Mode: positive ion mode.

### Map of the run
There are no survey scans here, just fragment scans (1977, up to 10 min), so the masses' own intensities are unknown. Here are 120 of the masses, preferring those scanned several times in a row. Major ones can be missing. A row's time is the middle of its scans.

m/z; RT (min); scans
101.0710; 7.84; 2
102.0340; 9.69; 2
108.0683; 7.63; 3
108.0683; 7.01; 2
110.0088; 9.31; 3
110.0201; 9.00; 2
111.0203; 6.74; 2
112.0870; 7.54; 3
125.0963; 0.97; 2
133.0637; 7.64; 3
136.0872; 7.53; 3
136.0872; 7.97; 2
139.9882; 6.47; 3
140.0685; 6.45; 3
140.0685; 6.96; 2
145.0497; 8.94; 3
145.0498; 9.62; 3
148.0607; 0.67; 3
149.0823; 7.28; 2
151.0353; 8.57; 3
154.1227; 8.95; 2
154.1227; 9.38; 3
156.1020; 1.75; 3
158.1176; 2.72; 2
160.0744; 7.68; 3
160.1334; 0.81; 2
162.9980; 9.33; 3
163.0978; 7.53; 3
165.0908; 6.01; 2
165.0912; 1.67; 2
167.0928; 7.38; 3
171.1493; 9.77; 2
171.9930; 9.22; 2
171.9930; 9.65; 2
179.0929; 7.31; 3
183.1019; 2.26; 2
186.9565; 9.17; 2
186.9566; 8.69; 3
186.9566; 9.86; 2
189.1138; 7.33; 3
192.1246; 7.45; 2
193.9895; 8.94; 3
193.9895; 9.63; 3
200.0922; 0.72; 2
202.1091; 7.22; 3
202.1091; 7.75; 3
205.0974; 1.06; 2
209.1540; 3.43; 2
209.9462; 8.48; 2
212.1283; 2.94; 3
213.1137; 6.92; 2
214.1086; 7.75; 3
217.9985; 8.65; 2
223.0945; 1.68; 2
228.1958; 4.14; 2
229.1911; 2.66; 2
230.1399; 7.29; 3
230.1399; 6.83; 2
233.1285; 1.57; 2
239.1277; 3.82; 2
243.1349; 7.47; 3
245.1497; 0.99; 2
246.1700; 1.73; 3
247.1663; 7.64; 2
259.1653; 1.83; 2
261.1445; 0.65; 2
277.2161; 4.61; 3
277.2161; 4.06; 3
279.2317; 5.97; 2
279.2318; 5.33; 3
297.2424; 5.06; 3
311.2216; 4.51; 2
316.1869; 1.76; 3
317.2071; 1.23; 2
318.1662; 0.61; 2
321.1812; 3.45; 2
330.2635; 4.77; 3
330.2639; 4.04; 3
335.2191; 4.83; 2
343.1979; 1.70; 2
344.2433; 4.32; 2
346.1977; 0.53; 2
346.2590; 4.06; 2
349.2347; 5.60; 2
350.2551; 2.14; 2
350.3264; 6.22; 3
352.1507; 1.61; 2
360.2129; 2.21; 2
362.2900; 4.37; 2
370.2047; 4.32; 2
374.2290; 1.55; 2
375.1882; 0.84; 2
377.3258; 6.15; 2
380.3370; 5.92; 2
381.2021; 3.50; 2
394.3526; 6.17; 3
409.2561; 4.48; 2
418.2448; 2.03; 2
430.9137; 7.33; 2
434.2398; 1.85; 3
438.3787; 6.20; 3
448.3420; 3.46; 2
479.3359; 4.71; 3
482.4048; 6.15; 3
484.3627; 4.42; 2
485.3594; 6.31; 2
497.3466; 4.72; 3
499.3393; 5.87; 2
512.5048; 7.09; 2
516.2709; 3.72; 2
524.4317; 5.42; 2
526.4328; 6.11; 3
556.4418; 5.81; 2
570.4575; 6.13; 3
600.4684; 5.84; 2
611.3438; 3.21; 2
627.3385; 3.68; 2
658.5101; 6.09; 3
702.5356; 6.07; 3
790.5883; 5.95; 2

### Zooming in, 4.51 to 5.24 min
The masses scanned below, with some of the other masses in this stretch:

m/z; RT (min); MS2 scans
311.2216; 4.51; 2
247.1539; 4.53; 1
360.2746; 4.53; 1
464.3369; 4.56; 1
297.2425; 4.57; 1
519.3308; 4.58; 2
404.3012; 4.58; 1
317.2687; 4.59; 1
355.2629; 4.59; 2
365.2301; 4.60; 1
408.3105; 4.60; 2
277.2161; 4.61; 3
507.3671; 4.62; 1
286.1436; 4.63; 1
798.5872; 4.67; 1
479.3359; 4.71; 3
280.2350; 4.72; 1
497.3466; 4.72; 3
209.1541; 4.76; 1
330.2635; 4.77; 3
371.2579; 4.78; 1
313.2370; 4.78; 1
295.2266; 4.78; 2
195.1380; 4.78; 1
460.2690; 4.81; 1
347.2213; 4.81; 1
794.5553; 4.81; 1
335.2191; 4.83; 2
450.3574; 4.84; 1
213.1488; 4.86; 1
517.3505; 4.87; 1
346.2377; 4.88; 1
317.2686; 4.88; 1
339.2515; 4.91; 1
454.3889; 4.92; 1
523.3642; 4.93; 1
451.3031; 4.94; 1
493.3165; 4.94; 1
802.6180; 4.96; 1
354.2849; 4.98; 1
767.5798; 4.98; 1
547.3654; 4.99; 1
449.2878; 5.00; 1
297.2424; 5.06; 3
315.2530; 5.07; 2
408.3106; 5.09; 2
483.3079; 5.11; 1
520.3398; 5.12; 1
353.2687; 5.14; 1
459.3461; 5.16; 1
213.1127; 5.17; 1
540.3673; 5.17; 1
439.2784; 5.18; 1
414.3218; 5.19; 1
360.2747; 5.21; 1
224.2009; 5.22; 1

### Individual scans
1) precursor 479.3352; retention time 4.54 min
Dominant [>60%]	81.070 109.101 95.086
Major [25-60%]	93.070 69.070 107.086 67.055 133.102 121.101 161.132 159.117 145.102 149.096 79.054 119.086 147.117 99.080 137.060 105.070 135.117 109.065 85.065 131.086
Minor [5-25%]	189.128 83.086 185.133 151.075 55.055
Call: The ion is C28H47O6+.
Peak formulas, by exact mass: 55.055: C4H7+; 67.055: C5H7+; 69.070: C5H9+; 79.054: C6H7+; 81.070: C6H9+; 83.086: C6H11+; 85.065: C5H9O+; 93.070: C7H9+; 95.086: C7H11+; 99.080: C6H11O+; 105.070: C8H9+; 107.086: C8H11+; 109.065: C7H9O+; 109.101: C8H13+; 119.086: C9H11+; 121.101: C9H13+; 131.086: C10H11+; 133.102: C10H13+; 135.117: C10H15+; 137.060: C8H9O2+; 145.102: C11H13+; 147.117: C11H15+; 149.096: C10H13O+; 151.075: C9H11O2+; 159.117: C12H15+; 161.132: C12H17+; 185.133: C14H17+; 189.128: C13H17O+

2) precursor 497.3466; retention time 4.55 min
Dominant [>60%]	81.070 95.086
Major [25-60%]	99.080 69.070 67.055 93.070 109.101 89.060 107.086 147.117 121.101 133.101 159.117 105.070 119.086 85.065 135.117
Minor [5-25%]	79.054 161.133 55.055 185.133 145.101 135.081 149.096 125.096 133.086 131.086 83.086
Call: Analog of Panuosterone (CC(C)C(C)(O)CC(O)C(C)(O)C1CCC2(O)C3=CC(=O)C4CC(O)C(O)CC4(C)C3CCC12C); mass difference +2.0157, +H2. Formula C28H48O7, [M+H]+. The link is tentative.
Peak formulas, by exact mass: 55.055: C4H7+; 67.055: C5H7+; 69.070: C5H9+; 79.054: C6H7+; 81.070: C6H9+; 83.086: C6H11+; 93.070: C7H9+; 95.086: C7H11+; 99.080: C6H11O+; 105.070: C8H9+; 107.086: C8H11+; 109.101: C8H13+; 119.086: C9H11+; 121.101: C9H13+; 125.096: C8H13O+; 131.086: C10H11+; 133.101: C10H13+; 135.081: C9H11O+; 135.117: C10H15+; 145.101: C11H13+; 147.117: C11H15+; 149.096: C10H13O+; 159.117: C12H15+; 161.133: C12H17+

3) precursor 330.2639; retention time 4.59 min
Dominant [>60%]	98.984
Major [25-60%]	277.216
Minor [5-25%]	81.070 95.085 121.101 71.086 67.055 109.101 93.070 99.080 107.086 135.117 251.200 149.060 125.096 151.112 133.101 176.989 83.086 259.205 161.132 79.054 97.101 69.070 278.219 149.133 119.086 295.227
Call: C18H36NO4+; most likely C18H32O4 as [M+NH4]+. No structure assigned.
Peak formulas, by exact mass: 67.055: C5H7+; 69.070: C5H9+; 71.086: C5H11+; 79.054: C6H7+; 81.070: C6H9+; 83.086: C6H11+; 93.070: C7H9+; 95.085: C7H11+; 97.101: C7H13+; 99.080: C6H11O+; 107.086: C8H11+; 109.101: C8H13+; 119.086: C9H11+; 121.101: C9H13+; 125.096: C8H13O+; 133.101: C10H13+; 135.117: C10H15+; 149.060: C9H9O2+; 149.133: C11H17+; 151.112: C10H15O+; 161.132: C12H17+; 251.200: C16H27O2+; 259.205: C18H27O+; 277.216: C18H29O2+ (loss of 2 H2O + NH3); 295.227: C18H31O3+ (loss of H2O + NH3)

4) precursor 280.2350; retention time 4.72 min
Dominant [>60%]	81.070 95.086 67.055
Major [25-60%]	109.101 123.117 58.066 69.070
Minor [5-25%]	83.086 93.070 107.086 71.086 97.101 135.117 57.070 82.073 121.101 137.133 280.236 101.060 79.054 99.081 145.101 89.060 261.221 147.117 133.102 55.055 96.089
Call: The ion is C18H31O2+. The selected precursor is its M+1 isotope peak.

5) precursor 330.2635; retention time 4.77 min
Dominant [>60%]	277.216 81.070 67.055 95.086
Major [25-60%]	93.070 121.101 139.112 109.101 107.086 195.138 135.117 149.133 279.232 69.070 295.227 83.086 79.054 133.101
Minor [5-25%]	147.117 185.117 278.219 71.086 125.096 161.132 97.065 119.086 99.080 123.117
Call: C18H36NO4+; most likely C18H32O4 as [M+NH4]+. No structure assigned.
Peak formulas, by exact mass: 67.055: C5H7+; 69.070: C5H9+; 71.086: C5H11+; 79.054: C6H7+; 81.070: C6H9+; 83.086: C6H11+; 93.070: C7H9+; 95.086: C7H11+; 97.065: C6H9O+; 99.080: C6H11O+; 107.086: C8H11+; 109.101: C8H13+; 119.086: C9H11+; 121.101: C9H13+; 123.117: C9H15+; 125.096: C8H13O+; 133.101: C10H13+; 135.117: C10H15+; 139.112: C9H15O+ (loss of C9H21NO3); 147.117: C11H15+; 149.133: C11H17+; 161.132: C12H17+; 185.117: C10H17O3+ (loss of C8H19NO); 277.216: C18H29O2+ (loss of 2 H2O + NH3); 295.227: C18H31O3+ (loss of H2O + NH3)

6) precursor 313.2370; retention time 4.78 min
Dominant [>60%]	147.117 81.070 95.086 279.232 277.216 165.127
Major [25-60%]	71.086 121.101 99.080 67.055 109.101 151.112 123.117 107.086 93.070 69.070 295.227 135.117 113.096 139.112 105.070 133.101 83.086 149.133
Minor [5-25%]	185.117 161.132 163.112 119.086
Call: Elutes with scan 3, and the two masses fit one molecule, C18H32O4, as [M+NH4]+ there and [M+H]+ here. So this ion is probably C18H33O4+.
Peak formulas, by exact mass: 67.055: C5H7+; 69.070: C5H9+; 71.086: C5H11+; 81.070: C6H9+; 83.086: C6H11+; 93.070: C7H9+; 95.086: C7H11+; 99.080: C6H11O+; 105.070: C8H9+; 107.086: C8H11+; 109.101: C8H13+; 119.086: C9H11+; 121.101: C9H13+ (loss of C9H20O4); 123.117: C9H15+ (loss of C9H18O4); 133.101: C10H13+; 135.117: C10H15+ (loss of C8H18O4); 139.112: C9H15O+ (loss of C9H18O3); 147.117: C11H15+; 149.133: C11H17+ (loss of C7H16O4); 161.132: C12H17+; 163.112: C11H15O+; 165.127: C11H17O+ (loss of C7H16O3); 277.216: C18H29O2+ (loss of 2 H2O); 295.227: C18H31O3+ (loss of H2O)

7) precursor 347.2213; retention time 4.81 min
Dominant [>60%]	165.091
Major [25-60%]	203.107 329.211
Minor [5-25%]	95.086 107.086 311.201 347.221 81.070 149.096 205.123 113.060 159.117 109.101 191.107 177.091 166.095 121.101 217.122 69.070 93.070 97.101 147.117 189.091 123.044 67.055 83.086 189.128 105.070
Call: The ion is C21H31O4+.
Peak formulas, by exact mass: 67.055: C5H7+; 69.070: C5H9+; 81.070: C6H9+; 83.086: C6H11+; 93.070: C7H9+; 95.086: C7H11+; 97.101: C7H13+; 105.070: C8H9+; 107.086: C8H11+; 109.101: C8H13+; 113.060: C6H9O2+; 121.101: C9H13+; 123.044: C7H7O2+; 147.117: C11H15+; 149.096: C10H13O+ (loss of C11H18O3); 159.117: C12H15+ (loss of C9H16O4); 165.091: C10H13O2+ (loss of C11H18O2); 177.091: C11H13O2+ (loss of C10H18O2); 189.091: C12H13O2+ (loss of C9H18O2); 189.128: C13H17O+ (loss of C8H14O3); 191.107: C12H15O2+ (loss of C9H16O2); 203.107: C13H15O2+ (loss of C8H16O2); 205.123: C13H17O2+ (loss of C8H14O2); 217.122: C14H17O2+ (loss of C7H14O2); 311.201: C21H27O2+ (loss of 2 H2O); 329.211: C21H29O3+ (loss of H2O); 347.221: C21H31O4+ precursor

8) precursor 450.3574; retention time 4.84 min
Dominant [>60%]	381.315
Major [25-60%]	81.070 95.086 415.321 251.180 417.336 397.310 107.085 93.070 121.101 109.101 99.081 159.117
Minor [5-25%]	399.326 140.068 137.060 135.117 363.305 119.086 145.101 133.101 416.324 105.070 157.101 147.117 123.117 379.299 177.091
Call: The ion is C27H48NO4+.
Peak formulas, by exact mass: 81.070: C6H9+; 93.070: C7H9+; 95.086: C7H11+; 99.081: C6H11O+; 105.070: C8H9+; 107.085: C8H11+; 109.101: C8H13+; 119.086: C9H11+; 121.101: C9H13+; 123.117: C9H15+; 133.101: C10H13+; 135.117: C10H15+; 137.060: C8H9O2+; 145.101: C11H13+; 147.117: C11H15+; 157.101: C12H13+; 159.117: C12H15+; 177.091: C11H13O2+; 379.299: C27H39O+; 397.310: C27H41O2+ (loss of 2 H2O + NH3); 415.321: C27H43O3+ (loss of H2O + NH3)

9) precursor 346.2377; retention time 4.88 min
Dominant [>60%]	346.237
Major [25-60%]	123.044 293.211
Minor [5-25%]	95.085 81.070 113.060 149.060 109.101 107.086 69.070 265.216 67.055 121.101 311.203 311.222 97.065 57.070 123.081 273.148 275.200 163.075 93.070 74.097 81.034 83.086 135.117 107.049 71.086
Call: Tentative composition C21H32NO3+.
Peak formulas, by exact mass: 57.070: C4H9+; 67.055: C5H7+; 69.070: C5H9+; 71.086: C5H11+; 74.097: C4H12N+; 81.034: C5H5O+; 81.070: C6H9+; 83.086: C6H11+; 93.070: C7H9+; 95.085: C7H11+; 97.065: C6H9O+; 107.049: C7H7O+; 107.086: C8H11+; 109.101: C8H13+; 113.060: C6H9O2+; 121.101: C9H13+; 123.044: C7H7O2+; 123.081: C8H11O+; 135.117: C10H15+; 149.060: C9H9O2+ (loss of C12H23NO); 163.075: C10H11O2+ (loss of C11H21NO); 265.216: C17H29O2+ (loss of C4H3NO); 273.148: C17H21O3+ (loss of C4H11N); 275.200: C18H27O2+ (loss of C3H5NO); 293.211: C18H29O3+ (loss of C3H3N); 346.237: C21H32NO3+ precursor

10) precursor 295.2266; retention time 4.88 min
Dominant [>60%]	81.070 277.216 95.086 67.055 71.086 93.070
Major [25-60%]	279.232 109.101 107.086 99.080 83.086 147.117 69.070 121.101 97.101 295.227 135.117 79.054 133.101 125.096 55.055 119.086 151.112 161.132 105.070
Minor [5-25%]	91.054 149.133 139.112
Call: This mass peaks at the same time as that of scan 3, and together they fit one molecule, C18H32O4, as [M+NH4]+ there and [M+H-H2O]+ here. So this ion is probably C18H31O3+.
Peak formulas, by exact mass: 55.055: C4H7+; 67.055: C5H7+; 69.070: C5H9+; 71.086: C5H11+; 79.054: C6H7+; 81.070: C6H9+; 83.086: C6H11+; 91.054: C7H7+; 93.070: C7H9+; 95.086: C7H11+; 97.101: C7H13+ (loss of C11H18O3); 99.080: C6H11O+ (loss of C12H20O2); 105.070: C8H9+ (loss of C10H22O3); 107.086: C8H11+ (loss of C10H20O3); 109.101: C8H13+ (loss of C10H18O3); 119.086: C9H11+ (loss of C9H20O3); 121.101: C9H13+ (loss of C9H18O3); 125.096: C8H13O+ (loss of C10H18O2); 133.101: C10H13+ (loss of C8H18O3); 135.117: C10H15+ (loss of C8H16O3); 139.112: C9H15O+ (loss of C9H16O2); 147.117: C11H15+ (loss of C7H16O3); 149.133: C11H17+ (loss of C7H14O3); 151.112: C10H15O+ (loss of C8H16O2); 161.132: C12H17+ (loss of C6H14O3); 277.216: C18H29O2+ (loss of H2O); 295.227: C18H31O3+ precursor

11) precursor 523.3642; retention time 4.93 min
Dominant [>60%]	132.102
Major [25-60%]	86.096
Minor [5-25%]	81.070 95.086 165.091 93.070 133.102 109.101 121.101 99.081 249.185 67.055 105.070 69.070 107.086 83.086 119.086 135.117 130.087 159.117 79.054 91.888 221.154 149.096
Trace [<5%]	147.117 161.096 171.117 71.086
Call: Fragments with one fitting formula: 159.117 C12H15+, 149.096 C10H13O+, 135.117 C10H15+, 133.102 C10H13+, 132.102 C6H14NO2+, 130.087 C6H12NO2+, 121.101 C9H13+, 119.086 C9H11+, 109.101 C8H13+, 107.086 C8H11+, 105.070 C8H9+, 99.081 C6H11O+, 95.086 C7H11+, 93.070 C7H9+, 86.096 C5H12N+, 83.086 C6H11+, 81.070 C6H9+, 79.054 C6H7+, 69.070 C5H9+, 67.055 C5H7+. Possible markers: 86.096 (leucine or isoleucine immonium). Candidate ion formulas, none certain: C31H47N4O3+ 0.31.

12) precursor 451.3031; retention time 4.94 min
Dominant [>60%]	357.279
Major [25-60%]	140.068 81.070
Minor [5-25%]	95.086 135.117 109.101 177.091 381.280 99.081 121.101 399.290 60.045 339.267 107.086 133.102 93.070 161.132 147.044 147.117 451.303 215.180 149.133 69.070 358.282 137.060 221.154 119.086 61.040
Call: Fragments with one fitting formula: 161.132 C12H17+, 149.133 C11H17+, 147.117 C11H15+, 137.060 C8H9O2+, 135.117 C10H15+, 133.102 C10H13+, 121.101 C9H13+, 119.086 C9H11+, 109.101 C8H13+, 107.086 C8H11+, 99.081 C6H11O+, 95.086 C7H11+, 93.070 C7H9+, 81.070 C6H9+, 69.070 C5H9+, 60.045 C2H6NO+.

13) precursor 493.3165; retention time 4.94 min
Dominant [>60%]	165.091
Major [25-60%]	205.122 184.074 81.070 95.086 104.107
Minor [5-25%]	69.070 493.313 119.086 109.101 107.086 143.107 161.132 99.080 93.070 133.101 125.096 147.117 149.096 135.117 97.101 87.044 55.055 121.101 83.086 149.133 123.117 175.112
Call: Fragments with one fitting formula: 161.132 C12H17+, 149.133 C11H17+, 149.096 C10H13O+, 147.117 C11H15+, 143.107 C8H15O2+, 135.117 C10H15+, 133.101 C10H13+, 125.096 C8H13O+, 123.117 C9H15+, 121.101 C9H13+, 119.086 C9H11+, 109.101 C8H13+, 107.086 C8H11+, 104.107 C5H14NO+, 99.080 C6H11O+, 97.101 C7H13+, 95.086 C7H11+, 93.070 C7H9+, 87.044 C4H7O2+, 83.086 C6H11+, 81.070 C6H9+, 69.070 C5H9+, 55.055 C4H7+. Possible markers: 104.107 (choline).

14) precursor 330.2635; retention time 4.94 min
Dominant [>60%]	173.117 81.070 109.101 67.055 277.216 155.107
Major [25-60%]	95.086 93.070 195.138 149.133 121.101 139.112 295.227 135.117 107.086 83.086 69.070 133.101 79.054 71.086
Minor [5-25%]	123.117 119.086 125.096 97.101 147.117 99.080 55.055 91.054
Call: C18H36NO4+; most likely C18H32O4 as [M+NH4]+. No structure assigned.
Peak formulas, by exact mass: 55.055: C4H7+; 67.055: C5H7+; 69.070: C5H9+; 71.086: C5H11+; 79.054: C6H7+; 81.070: C6H9+; 83.086: C6H11+; 91.054: C7H7+; 93.070: C7H9+; 95.086: C7H11+; 97.101: C7H13+; 99.080: C6H11O+; 107.086: C8H11+; 109.101: C8H13+; 119.086: C9H11+; 121.101: C9H13+; 123.117: C9H15+; 125.096: C8H13O+; 133.101: C10H13+; 135.117: C10H15+; 139.112: C9H15O+ (loss of C9H21NO3); 147.117: C11H15+; 149.133: C11H17+; 155.107: C9H15O2+ (loss of C9H21NO2); 173.117: C9H17O3+ (loss of C9H19NO); 277.216: C18H29O2+ (loss of 2 H2O + NH3); 295.227: C18H31O3+ (loss of H2O + NH3)

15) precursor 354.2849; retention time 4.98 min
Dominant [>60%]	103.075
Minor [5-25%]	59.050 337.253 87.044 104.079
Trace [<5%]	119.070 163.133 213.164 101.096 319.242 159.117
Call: C17H40NO6+; most likely C17H36O6 as [M+NH4]+. No structure assigned. Class: Organooxygen compounds.
Chance of each structure for C17H36O6 [M+NH4]+: CCCCOCCOCCOCOCCOCCOCCCC 0.42; not listed 0.58
Peak formulas, by exact mass: 59.050: C3H7O+; 87.044: C4H7O2+; 103.075: C5H11O2+

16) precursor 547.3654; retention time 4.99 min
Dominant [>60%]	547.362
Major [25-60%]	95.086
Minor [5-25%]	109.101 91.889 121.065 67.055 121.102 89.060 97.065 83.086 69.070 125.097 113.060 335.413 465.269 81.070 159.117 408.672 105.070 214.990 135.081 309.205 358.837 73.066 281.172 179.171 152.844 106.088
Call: Fragments with one fitting formula: 159.117 C12H15+, 125.097 C8H13O+, 121.102 C9H13+, 121.065 C8H9O+, 113.060 C6H9O2+, 109.101 C8H13+, 105.070 C8H9+, 97.065 C6H9O+, 95.086 C7H11+, 89.060 C4H9O2+, 83.086 C6H11+, 81.070 C6H9+, 69.070 C5H9+, 67.055 C5H7+. Possible markers: 89.060 (polyethylene glycol unit).

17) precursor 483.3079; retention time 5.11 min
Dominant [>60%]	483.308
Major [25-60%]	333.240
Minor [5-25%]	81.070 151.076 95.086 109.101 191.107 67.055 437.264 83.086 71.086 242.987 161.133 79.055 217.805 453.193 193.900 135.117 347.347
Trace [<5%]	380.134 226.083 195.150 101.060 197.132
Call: Tentative composition C28H44NaO5+. This ion alone may not settle the call.
Peak formulas, by exact mass: 67.055: C5H7+; 71.086: C5H11+; 79.055: C6H7+; 81.070: C6H9+; 83.086: C6H11+; 95.086: C7H11+; 101.060: C5H9O2+; 109.101: C8H13+; 135.117: C10H15+; 151.076: C9H11O2+; 161.133: C12H17+; 191.107: C12H15O2+; 197.132: C15H17+; 226.083: C11H14O5+•; 333.240: C19H34NaO3+ (loss of C9H10O2); 483.308: C28H44NaO5+ precursor

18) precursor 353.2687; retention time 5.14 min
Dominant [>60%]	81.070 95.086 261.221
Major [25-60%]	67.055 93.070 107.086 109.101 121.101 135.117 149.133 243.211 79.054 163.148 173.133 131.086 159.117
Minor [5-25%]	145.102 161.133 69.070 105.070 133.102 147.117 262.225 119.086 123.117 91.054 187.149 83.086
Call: Lipid MG 18:3 (C21H36O4, [M+H]+); chains and positions are not fixed.
Peak formulas, by exact mass: 67.055: C5H7+; 69.070: C5H9+; 79.054: C6H7+; 81.070: C6H9+; 83.086: C6H11+; 91.054: C7H7+; 93.070: C7H9+; 95.086: C7H11+; 105.070: C8H9+; 107.086: C8H11+; 109.101: C8H13+; 119.086: C9H11+; 121.101: C9H13+; 123.117: C9H15+; 131.086: C10H11+; 133.102: C10H13+; 135.117: C10H15+; 145.102: C11H13+; 147.117: C11H15+; 149.133: C11H17+; 159.117: C12H15+; 161.133: C12H17+ (loss of C9H20O4); 163.148: C12H19+ (loss of C9H18O4); 173.133: C13H17+; 187.149: C14H19+; 243.211: C18H27+; 261.221: C18H29O+ (loss of C3H8O3)

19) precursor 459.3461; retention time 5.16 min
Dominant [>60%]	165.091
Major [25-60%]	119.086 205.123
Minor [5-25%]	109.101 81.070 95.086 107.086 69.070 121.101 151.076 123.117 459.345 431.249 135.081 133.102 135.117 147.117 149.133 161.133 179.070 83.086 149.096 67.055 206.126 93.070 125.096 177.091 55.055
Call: Tentative composition C29H47O4+.
Peak formulas, by exact mass: 55.055: C4H7+; 67.055: C5H7+; 69.070: C5H9+; 81.070: C6H9+; 83.086: C6H11+; 93.070: C7H9+; 95.086: C7H11+; 107.086: C8H11+; 109.101: C8H13+; 119.086: C9H11+; 121.101: C9H13+; 123.117: C9H15+; 125.096: C8H13O+; 133.102: C10H13+; 135.081: C9H11O+; 135.117: C10H15+; 147.117: C11H15+; 149.096: C10H13O+; 149.133: C11H17+; 151.076: C9H11O2+; 161.133: C12H17+; 165.091: C10H13O2+; 177.091: C11H13O2+; 179.070: C10H11O3+; 205.123: C13H17O2+; 459.345: C29H47O4+ precursor

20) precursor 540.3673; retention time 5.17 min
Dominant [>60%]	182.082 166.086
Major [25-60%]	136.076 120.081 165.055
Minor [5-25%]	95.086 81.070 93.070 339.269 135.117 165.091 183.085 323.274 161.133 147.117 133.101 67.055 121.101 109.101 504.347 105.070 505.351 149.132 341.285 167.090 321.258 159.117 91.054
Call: [M+H]+ of C33H49NO5; a weak lead is tyrosinolithocholic acid, CC(CCC(=O)NC(Cc1ccc(O)cc1)C(=O)O)C1CCC2C3CCC4CC(O)CCC4(C)C3CCC12C or something close to it.
Chance of each structure for C33H49NO5 [M+H]+: tyrosinolithocholic acid, CC(CCC(=O)NC(Cc1ccc(O)cc1)C(=O)O)C1CCC2C3CCC4CC(O)CCC4(C)C3CCC12C 0.32; CC(CCC(=O)NC(Cc1ccc(O)cc1)C(=O)O)C1CCC2C3C(O)CC4CCCCC4(C)C3CCC12C (in silico) 0.04; not listed 0.64
Peak formulas, by exact mass: 67.055: C5H7+; 81.070: C6H9+; 91.054: C7H7+; 93.070: C7H9+; 95.086: C7H11+; 105.070: C8H9+; 109.101: C8H13+; 120.081: C8H10N+; 121.101: C9H13+; 133.101: C10H13+; 135.117: C10H15+; 136.076: C8H10NO+; 147.117: C11H15+; 149.132: C11H17+; 159.117: C12H15+; 161.133: C12H17+; 165.055: C9H9O3+; 165.091: C10H13O2+; 166.086: C9H12NO2+; 182.082: C9H12NO3+; 321.258: C24H33+; 323.274: C24H35+; 339.269: C24H35O+; 341.285: C24H37O+ (loss of C9H13NO4); 504.347: C33H46NO3+ (loss of 2 H2O)

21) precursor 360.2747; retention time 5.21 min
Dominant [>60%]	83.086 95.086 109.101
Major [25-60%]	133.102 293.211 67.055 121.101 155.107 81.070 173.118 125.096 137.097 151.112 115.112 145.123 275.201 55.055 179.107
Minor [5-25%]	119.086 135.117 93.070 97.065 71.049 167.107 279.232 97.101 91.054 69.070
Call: The ion is C19H38NO5+.
Peak formulas, by exact mass: 55.055: C4H7+; 67.055: C5H7+; 69.070: C5H9+; 71.049: C4H7O+; 81.070: C6H9+; 83.086: C6H11+; 91.054: C7H7+; 93.070: C7H9+; 95.086: C7H11+; 97.065: C6H9O+; 97.101: C7H13+; 109.101: C8H13+; 115.112: C7H15O+; 119.086: C9H11+; 121.101: C9H13+; 125.096: C8H13O+; 133.102: C10H13+; 135.117: C10H15+; 137.097: C9H13O+; 145.123: C8H17O2+; 151.112: C10H15O+; 155.107: C9H15O2+; 167.107: C10H15O2+; 173.118: C9H17O3+ (loss of C10H21NO2); 179.107: C11H15O2+; 275.201: C18H27O2+; 279.232: C18H31O2+; 293.211: C18H29O3+

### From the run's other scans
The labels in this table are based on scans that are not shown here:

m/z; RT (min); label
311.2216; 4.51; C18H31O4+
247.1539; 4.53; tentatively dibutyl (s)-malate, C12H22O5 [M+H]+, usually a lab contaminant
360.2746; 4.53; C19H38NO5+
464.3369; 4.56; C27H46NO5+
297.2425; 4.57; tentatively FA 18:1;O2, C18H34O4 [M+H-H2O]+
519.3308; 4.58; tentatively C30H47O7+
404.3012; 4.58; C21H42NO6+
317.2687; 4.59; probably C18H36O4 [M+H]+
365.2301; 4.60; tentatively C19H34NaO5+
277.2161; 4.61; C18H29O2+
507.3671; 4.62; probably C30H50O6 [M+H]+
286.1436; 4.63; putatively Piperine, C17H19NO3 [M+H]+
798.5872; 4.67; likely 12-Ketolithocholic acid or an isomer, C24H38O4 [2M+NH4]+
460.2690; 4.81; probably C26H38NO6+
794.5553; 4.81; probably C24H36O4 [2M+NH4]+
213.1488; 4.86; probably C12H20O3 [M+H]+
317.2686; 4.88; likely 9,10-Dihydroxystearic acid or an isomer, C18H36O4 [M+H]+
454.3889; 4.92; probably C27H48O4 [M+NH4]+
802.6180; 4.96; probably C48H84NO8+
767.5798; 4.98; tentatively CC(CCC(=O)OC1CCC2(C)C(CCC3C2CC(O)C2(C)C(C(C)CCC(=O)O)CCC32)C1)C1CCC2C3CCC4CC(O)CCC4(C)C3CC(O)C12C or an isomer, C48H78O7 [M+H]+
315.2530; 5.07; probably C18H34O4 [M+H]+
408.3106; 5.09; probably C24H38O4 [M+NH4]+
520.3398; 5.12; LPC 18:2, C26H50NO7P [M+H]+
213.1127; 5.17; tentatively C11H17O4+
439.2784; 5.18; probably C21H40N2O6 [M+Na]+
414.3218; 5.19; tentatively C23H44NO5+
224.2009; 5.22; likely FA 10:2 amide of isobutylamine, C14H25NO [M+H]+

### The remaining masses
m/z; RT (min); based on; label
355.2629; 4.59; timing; probably [M+H-2H2O]+ of the molecule that gives 798.5872 (likely 12-Ketolithocholic acid or an isomer)
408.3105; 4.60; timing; probably [M+NH4]+ of the molecule that gives 798.5872 (likely 12-Ketolithocholic acid or an isomer)
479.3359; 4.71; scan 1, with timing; probably [M+H-H2O]+ of the molecule that gives 497.3466 (C28H48O7)
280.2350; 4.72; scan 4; perhaps an isotope peak of C18H31O2+
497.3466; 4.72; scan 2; probably C28H48O7 [M+H]+
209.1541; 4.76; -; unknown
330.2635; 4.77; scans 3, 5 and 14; probably C18H32O4 [M+NH4]+
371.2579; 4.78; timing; probably [M+H-H2O]+ of the molecule that gives 794.5553 (C24H36O4)
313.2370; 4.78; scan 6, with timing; probably [M+H]+ of the molecule that gives 330.2635 (C18H32O4)
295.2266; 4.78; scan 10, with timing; probably [M+H-H2O]+ of the molecule that gives 330.2635 (C18H32O4)
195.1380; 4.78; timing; probably [M+H-H2O]+ of the molecule that gives 213.1488 (C12H20O3)
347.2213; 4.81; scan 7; C21H31O4+
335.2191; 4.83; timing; probably [M+Na]+ of the molecule that gives 330.2635 (C18H32O4)
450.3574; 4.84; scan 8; C27H48NO4+
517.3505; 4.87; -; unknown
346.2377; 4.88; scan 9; tentatively C21H32NO3+
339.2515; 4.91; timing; probably [M+Na]+ of the molecule that gives 317.2686 (likely 9,10-Dihydroxystearic acid or an isomer)
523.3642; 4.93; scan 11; unknown
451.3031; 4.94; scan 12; unknown
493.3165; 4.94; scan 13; unknown
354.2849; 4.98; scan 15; probably C17H36O6 [M+NH4]+
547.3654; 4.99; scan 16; unknown
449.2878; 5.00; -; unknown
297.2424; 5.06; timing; probably [M+H-H2O]+ of the molecule that gives 315.2530 (C18H34O4)
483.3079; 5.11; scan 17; tentatively C28H44NaO5+
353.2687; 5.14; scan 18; MG 18:3, C21H36O4 [M+H]+
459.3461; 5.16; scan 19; tentatively C29H47O4+
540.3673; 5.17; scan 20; tentatively tyrosinolithocholic acid or an isomer, C33H49NO5 [M+H]+
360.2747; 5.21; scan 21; C19H38NO5+

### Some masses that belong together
- At 4.67 min, 3 masses probably come from one molecule, likely 12-Ketolithocholic acid or an isomer (C24H38O4): 798.5872 [2M+NH4]+, 408.3105 [M+NH4]+ and 355.2629 [M+H-2H2O]+.
- At 4.72 min, 2 masses probably come from one molecule, C28H48O7: 497.3466 [M+H]+ and 479.3359 [M+H-H2O]+.
- At 4.77 min, 4 masses probably come from one molecule, C18H32O4: 330.2635 [M+NH4]+, 313.2370 [M+H]+, 335.2191 [M+Na]+ and 295.2266 [M+H-H2O]+.
- At 4.81 min, 2 masses probably come from one molecule, C24H36O4: 794.5553 [2M+NH4]+ and 371.2579 [M+H-H2O]+.
- At 4.86 min, 2 masses probably come from one molecule, C12H20O3: 213.1488 [M+H]+ and 195.1380 [M+H-H2O]+.
- At 4.88 min, 2 masses probably come from one molecule, likely 9,10-Dihydroxystearic acid or an isomer (C18H36O4): 317.2686 [M+H]+ and 339.2515 [M+Na]+.
- At 5.07 min, 2 masses probably come from one molecule, C18H34O4: 315.2530 [M+H]+ and 297.2424 [M+H-H2O]+.